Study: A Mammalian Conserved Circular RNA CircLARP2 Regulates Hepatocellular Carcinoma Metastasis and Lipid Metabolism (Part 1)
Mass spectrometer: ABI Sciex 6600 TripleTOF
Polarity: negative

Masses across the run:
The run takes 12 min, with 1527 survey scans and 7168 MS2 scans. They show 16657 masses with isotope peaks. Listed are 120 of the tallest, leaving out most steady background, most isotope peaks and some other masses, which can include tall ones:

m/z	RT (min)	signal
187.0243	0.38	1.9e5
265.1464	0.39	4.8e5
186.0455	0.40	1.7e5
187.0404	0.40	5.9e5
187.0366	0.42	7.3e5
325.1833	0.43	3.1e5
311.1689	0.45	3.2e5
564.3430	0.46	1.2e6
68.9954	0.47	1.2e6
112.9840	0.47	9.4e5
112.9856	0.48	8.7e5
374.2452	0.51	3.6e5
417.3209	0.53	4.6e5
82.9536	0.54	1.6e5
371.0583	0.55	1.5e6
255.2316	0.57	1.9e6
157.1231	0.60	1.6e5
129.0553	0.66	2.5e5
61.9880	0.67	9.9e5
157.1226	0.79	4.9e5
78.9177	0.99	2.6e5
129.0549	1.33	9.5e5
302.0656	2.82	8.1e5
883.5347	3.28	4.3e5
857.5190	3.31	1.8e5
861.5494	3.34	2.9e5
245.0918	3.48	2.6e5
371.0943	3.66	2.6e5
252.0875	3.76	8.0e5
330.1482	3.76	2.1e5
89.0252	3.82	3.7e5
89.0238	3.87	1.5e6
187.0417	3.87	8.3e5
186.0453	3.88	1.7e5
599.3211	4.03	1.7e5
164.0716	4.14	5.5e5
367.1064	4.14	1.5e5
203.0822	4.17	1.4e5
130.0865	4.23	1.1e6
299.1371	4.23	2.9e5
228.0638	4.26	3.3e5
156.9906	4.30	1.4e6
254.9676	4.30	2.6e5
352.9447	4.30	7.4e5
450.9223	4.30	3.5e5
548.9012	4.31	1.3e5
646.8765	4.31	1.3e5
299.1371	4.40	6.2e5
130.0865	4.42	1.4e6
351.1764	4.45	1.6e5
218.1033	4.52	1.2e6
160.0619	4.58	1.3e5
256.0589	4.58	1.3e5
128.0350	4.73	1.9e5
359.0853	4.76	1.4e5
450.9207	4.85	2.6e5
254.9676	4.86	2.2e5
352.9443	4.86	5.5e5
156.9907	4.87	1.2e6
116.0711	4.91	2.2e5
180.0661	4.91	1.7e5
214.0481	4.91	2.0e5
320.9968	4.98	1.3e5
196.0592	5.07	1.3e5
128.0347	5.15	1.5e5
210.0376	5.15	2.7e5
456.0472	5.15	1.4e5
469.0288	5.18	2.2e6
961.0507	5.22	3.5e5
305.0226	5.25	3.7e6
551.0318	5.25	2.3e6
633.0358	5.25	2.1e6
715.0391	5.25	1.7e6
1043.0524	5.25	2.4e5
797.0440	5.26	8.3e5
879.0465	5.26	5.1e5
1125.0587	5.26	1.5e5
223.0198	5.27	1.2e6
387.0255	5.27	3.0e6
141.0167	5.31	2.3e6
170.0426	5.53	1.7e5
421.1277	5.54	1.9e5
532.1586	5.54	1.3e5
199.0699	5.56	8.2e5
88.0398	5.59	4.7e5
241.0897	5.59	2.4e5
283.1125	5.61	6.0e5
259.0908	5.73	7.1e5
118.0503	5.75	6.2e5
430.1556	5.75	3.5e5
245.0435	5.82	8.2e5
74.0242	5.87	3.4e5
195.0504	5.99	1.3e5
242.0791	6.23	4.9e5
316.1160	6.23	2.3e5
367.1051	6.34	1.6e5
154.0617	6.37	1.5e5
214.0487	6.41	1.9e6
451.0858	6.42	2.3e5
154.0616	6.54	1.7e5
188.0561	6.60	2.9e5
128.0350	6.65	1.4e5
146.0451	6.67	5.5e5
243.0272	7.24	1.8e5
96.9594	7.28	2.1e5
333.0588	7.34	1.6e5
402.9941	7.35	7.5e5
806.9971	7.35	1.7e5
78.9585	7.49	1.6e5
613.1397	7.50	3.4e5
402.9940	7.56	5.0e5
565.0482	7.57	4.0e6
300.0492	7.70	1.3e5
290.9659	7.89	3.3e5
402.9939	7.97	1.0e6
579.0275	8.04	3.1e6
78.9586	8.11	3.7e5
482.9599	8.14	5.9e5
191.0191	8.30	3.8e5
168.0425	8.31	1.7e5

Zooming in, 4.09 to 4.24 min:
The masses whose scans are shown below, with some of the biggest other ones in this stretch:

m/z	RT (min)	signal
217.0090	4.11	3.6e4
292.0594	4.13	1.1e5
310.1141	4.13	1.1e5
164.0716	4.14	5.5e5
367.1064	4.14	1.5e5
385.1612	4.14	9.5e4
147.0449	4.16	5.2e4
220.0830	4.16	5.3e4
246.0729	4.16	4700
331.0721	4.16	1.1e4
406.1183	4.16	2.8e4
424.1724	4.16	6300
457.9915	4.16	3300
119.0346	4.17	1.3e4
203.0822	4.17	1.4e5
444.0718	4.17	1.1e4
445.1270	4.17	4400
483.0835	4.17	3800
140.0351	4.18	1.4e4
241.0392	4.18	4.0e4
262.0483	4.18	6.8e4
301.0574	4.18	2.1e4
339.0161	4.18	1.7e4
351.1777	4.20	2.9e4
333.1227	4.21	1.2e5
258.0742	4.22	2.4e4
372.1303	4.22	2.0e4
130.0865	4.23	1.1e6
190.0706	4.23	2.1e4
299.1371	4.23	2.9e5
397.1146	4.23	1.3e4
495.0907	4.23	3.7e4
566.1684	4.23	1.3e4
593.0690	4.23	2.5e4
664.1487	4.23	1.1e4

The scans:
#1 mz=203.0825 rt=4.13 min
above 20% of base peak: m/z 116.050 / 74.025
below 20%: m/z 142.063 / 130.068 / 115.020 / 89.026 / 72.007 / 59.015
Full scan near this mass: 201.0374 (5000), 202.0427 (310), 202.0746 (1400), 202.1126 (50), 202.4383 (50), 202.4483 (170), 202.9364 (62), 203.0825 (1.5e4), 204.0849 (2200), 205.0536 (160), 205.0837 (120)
Neutral formula C11H12N2O2 ([M-H]-); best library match Tryptophan, SMILES NC(Cc1c[nH]c2ccccc12)C(=O)O. Class: Organoheterocyclic compounds / Indoles and derivatives.
Peak assignments: 74.025 = C2H4NO2- glycinate | 116.050 = C8H6N- from *c1c[nH]c2ccccc12

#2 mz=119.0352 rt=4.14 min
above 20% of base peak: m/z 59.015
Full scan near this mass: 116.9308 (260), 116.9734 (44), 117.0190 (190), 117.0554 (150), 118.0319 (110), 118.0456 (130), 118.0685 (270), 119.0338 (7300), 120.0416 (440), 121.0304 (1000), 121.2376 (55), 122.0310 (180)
The ion is C4H7O4-. A better scan would help confirm this.
Peak assignments: 59.015 = C2H3O2- (C2H4O2 lost)

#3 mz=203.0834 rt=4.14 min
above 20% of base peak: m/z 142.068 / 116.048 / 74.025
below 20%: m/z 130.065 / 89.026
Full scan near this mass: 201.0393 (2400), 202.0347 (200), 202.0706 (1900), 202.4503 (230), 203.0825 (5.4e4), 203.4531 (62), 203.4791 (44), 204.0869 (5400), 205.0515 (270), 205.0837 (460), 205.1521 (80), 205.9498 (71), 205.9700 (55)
Level 2: Tryptophan | C11H12N2O2 | [M-H]- | NC(Cc1c[nH]c2ccccc12)C(=O)O. Belongs to Organoheterocyclic compounds / Indoles and derivatives.
Peak assignments: 74.025 = C2H4NO2- glycinate | 130.065 = C9H8N- from *Cc1c[nH]c2ccccc12

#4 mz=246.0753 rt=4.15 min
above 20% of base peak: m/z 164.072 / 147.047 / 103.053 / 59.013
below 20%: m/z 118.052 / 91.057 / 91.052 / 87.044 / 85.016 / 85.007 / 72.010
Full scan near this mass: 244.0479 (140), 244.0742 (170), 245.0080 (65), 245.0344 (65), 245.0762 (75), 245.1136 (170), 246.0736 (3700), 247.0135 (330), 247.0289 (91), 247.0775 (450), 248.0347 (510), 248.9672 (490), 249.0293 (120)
By mass alone: 72.010 C2H2NO2-, 59.013 C2H3O2-. Formula: undetermined. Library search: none.

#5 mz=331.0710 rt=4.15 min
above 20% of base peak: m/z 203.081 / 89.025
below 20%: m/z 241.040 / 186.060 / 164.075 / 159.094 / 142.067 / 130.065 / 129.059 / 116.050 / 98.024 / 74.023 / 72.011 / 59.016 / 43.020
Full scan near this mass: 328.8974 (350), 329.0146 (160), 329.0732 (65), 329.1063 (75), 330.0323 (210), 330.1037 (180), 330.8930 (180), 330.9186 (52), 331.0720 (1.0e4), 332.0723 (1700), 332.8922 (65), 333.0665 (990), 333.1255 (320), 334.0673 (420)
By mass alone: 142.067 C10H8N-, 74.023 C2H4NO2-. Formula candidates: C12H16N2O7P-, score 0.46. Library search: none.

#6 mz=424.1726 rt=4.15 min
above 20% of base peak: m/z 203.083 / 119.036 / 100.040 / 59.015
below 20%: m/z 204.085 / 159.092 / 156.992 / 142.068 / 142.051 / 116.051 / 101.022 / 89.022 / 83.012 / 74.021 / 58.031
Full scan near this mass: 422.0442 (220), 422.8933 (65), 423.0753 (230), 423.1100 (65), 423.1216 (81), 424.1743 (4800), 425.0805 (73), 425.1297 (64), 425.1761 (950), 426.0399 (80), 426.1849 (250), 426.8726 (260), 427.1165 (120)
Ion formula probably C19H26N3O8-.
Peak assignments: 59.015 = C2H3O2- | 100.040 = C4H6NO2- | 116.051 = C8H6N- | 119.036 = C4H7O4- | 142.051 = C6H8NO3- | 159.092 = C10H11N2- | 203.083 = C11H11N2O2-

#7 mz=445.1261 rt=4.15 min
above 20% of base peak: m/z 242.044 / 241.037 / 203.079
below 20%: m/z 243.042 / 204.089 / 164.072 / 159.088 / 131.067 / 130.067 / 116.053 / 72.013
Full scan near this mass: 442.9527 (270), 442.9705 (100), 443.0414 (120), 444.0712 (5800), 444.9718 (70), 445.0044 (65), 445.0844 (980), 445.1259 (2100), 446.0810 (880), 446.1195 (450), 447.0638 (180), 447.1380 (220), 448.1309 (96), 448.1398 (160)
Precursor loses C8H13NO5 to 242.044. By mass alone: 130.067 C9H8N-. Formula: undetermined. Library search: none.

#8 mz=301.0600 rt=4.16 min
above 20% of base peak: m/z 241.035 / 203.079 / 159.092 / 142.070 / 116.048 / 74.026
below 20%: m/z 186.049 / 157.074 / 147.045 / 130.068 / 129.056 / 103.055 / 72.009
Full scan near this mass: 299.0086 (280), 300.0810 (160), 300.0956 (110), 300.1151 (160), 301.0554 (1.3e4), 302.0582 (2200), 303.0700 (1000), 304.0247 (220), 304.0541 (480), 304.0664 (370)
By mass alone: 74.026 C2H4NO2-, 72.009 C2H2NO2-. Commonly read as 74.026 (glycinate), though other structures fit. Formula candidates: C10H13ClF3N2O3-, score 0.27. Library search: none.

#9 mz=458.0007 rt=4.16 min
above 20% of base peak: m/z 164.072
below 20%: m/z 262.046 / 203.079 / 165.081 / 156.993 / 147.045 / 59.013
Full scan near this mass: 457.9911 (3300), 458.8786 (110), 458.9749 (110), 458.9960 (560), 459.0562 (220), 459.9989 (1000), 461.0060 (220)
Formula candidates: C11H14N3O13P2-, score 0.10. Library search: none.

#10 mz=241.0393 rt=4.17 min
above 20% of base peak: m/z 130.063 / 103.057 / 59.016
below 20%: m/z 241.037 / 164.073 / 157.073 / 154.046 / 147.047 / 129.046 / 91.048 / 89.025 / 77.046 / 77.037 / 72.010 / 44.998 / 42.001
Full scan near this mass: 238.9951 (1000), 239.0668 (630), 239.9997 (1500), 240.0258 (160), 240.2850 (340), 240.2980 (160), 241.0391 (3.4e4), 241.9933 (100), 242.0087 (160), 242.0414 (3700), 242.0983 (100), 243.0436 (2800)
By mass alone: 72.010 C2H2NO2-. Formula candidates: C7H13O7S-, score 0.19. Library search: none.

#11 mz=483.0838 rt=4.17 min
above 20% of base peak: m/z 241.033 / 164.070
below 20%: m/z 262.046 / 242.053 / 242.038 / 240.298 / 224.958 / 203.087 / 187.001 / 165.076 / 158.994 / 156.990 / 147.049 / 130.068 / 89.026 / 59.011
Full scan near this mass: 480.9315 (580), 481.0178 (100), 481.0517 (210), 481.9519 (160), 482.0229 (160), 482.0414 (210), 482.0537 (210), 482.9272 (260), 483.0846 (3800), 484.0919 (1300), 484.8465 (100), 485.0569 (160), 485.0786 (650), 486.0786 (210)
Formula candidates: C18H19N4O10S-, score 0.19. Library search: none.

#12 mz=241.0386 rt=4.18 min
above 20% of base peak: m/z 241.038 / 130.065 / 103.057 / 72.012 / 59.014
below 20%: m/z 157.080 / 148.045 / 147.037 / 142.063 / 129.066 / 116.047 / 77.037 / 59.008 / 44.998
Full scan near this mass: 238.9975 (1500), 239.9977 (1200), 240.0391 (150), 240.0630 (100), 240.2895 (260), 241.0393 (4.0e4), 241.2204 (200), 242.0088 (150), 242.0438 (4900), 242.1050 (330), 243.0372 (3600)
By mass alone: 59.014 C2H3O2-. Formula candidates: C9H10N2O4P-, score 0.09. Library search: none.

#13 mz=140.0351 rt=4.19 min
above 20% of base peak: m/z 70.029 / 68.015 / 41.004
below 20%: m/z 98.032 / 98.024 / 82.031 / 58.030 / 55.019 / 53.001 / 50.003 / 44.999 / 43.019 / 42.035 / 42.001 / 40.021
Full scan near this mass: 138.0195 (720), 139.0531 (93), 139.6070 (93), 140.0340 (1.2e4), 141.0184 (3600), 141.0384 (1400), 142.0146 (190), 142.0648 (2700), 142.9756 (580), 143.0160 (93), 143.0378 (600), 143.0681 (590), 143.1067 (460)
C6H6NO3-; most likely C6H7NO3 as [M-H]-. No structure assigned.
Peak assignments: 41.004 = C2HO- (C4H5NO2 lost) | 43.019 = C2H3O- (C4H3NO2 lost) | 50.003 = C3N- (C3H6O3 lost) | 55.019 = C3H3O- (C3H3NO2 lost) | 58.030 = C2H4NO- (C4H2O2 lost) | 68.015 = C3H2NO- (C3H4O2 lost) | 70.029 = C3H4NO- (C3H2O2 lost)

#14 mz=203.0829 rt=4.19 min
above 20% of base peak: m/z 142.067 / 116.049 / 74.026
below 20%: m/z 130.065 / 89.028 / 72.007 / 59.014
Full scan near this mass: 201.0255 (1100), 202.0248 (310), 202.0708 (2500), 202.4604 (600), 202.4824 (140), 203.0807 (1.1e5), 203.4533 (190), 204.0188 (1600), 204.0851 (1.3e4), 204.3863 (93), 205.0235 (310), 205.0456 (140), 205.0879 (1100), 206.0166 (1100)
Putatively Tryptophan (C11H12N2O2, [M-H]-): NC(Cc1c[nH]c2ccccc12)C(=O)O. Compound class: Indoles and derivatives.
Peak assignments: 74.026 = C2H4NO2- glycinate | 130.065 = C9H8N- from *Cc1c[nH]c2ccccc12 | 142.067 = C10H8N- (CH3NO2 lost)

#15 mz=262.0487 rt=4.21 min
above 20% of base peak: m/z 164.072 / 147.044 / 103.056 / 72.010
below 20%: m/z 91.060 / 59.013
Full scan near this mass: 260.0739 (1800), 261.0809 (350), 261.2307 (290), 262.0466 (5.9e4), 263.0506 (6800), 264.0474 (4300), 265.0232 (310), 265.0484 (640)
Precursor loses H3PO4 to 164.072. By mass alone: 103.056 C8H7-, 72.010 C2H2NO2-, 59.013 C2H3O2-. Formula candidates: C10H13ClNO5-, score 0.12. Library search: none.

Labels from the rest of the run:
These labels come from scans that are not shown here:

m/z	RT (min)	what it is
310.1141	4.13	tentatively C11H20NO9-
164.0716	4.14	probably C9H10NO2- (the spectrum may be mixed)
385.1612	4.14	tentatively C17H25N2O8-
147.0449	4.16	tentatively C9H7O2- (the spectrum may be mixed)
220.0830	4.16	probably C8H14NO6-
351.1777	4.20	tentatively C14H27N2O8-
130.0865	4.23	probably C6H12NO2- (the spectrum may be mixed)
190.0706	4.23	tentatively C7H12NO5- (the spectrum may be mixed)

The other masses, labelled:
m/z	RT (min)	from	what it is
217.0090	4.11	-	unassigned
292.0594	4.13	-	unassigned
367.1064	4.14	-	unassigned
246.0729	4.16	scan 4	unassigned
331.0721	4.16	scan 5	unassigned
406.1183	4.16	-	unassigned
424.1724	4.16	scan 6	tentatively C19H26N3O8-
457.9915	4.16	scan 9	unassigned
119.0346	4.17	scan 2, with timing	C4H7O4-, probably an in-source fragment of the molecule that gives 424.1724 (tentatively C19H26N3O8-)
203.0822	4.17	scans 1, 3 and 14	putatively Tryptophan, C11H12N2O2 [M-H]-
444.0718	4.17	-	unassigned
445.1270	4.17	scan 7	unassigned
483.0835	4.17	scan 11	unassigned
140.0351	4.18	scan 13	probably C6H7NO3 [M-H]-
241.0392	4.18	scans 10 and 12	unassigned
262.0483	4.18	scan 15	unassigned
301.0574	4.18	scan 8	unassigned
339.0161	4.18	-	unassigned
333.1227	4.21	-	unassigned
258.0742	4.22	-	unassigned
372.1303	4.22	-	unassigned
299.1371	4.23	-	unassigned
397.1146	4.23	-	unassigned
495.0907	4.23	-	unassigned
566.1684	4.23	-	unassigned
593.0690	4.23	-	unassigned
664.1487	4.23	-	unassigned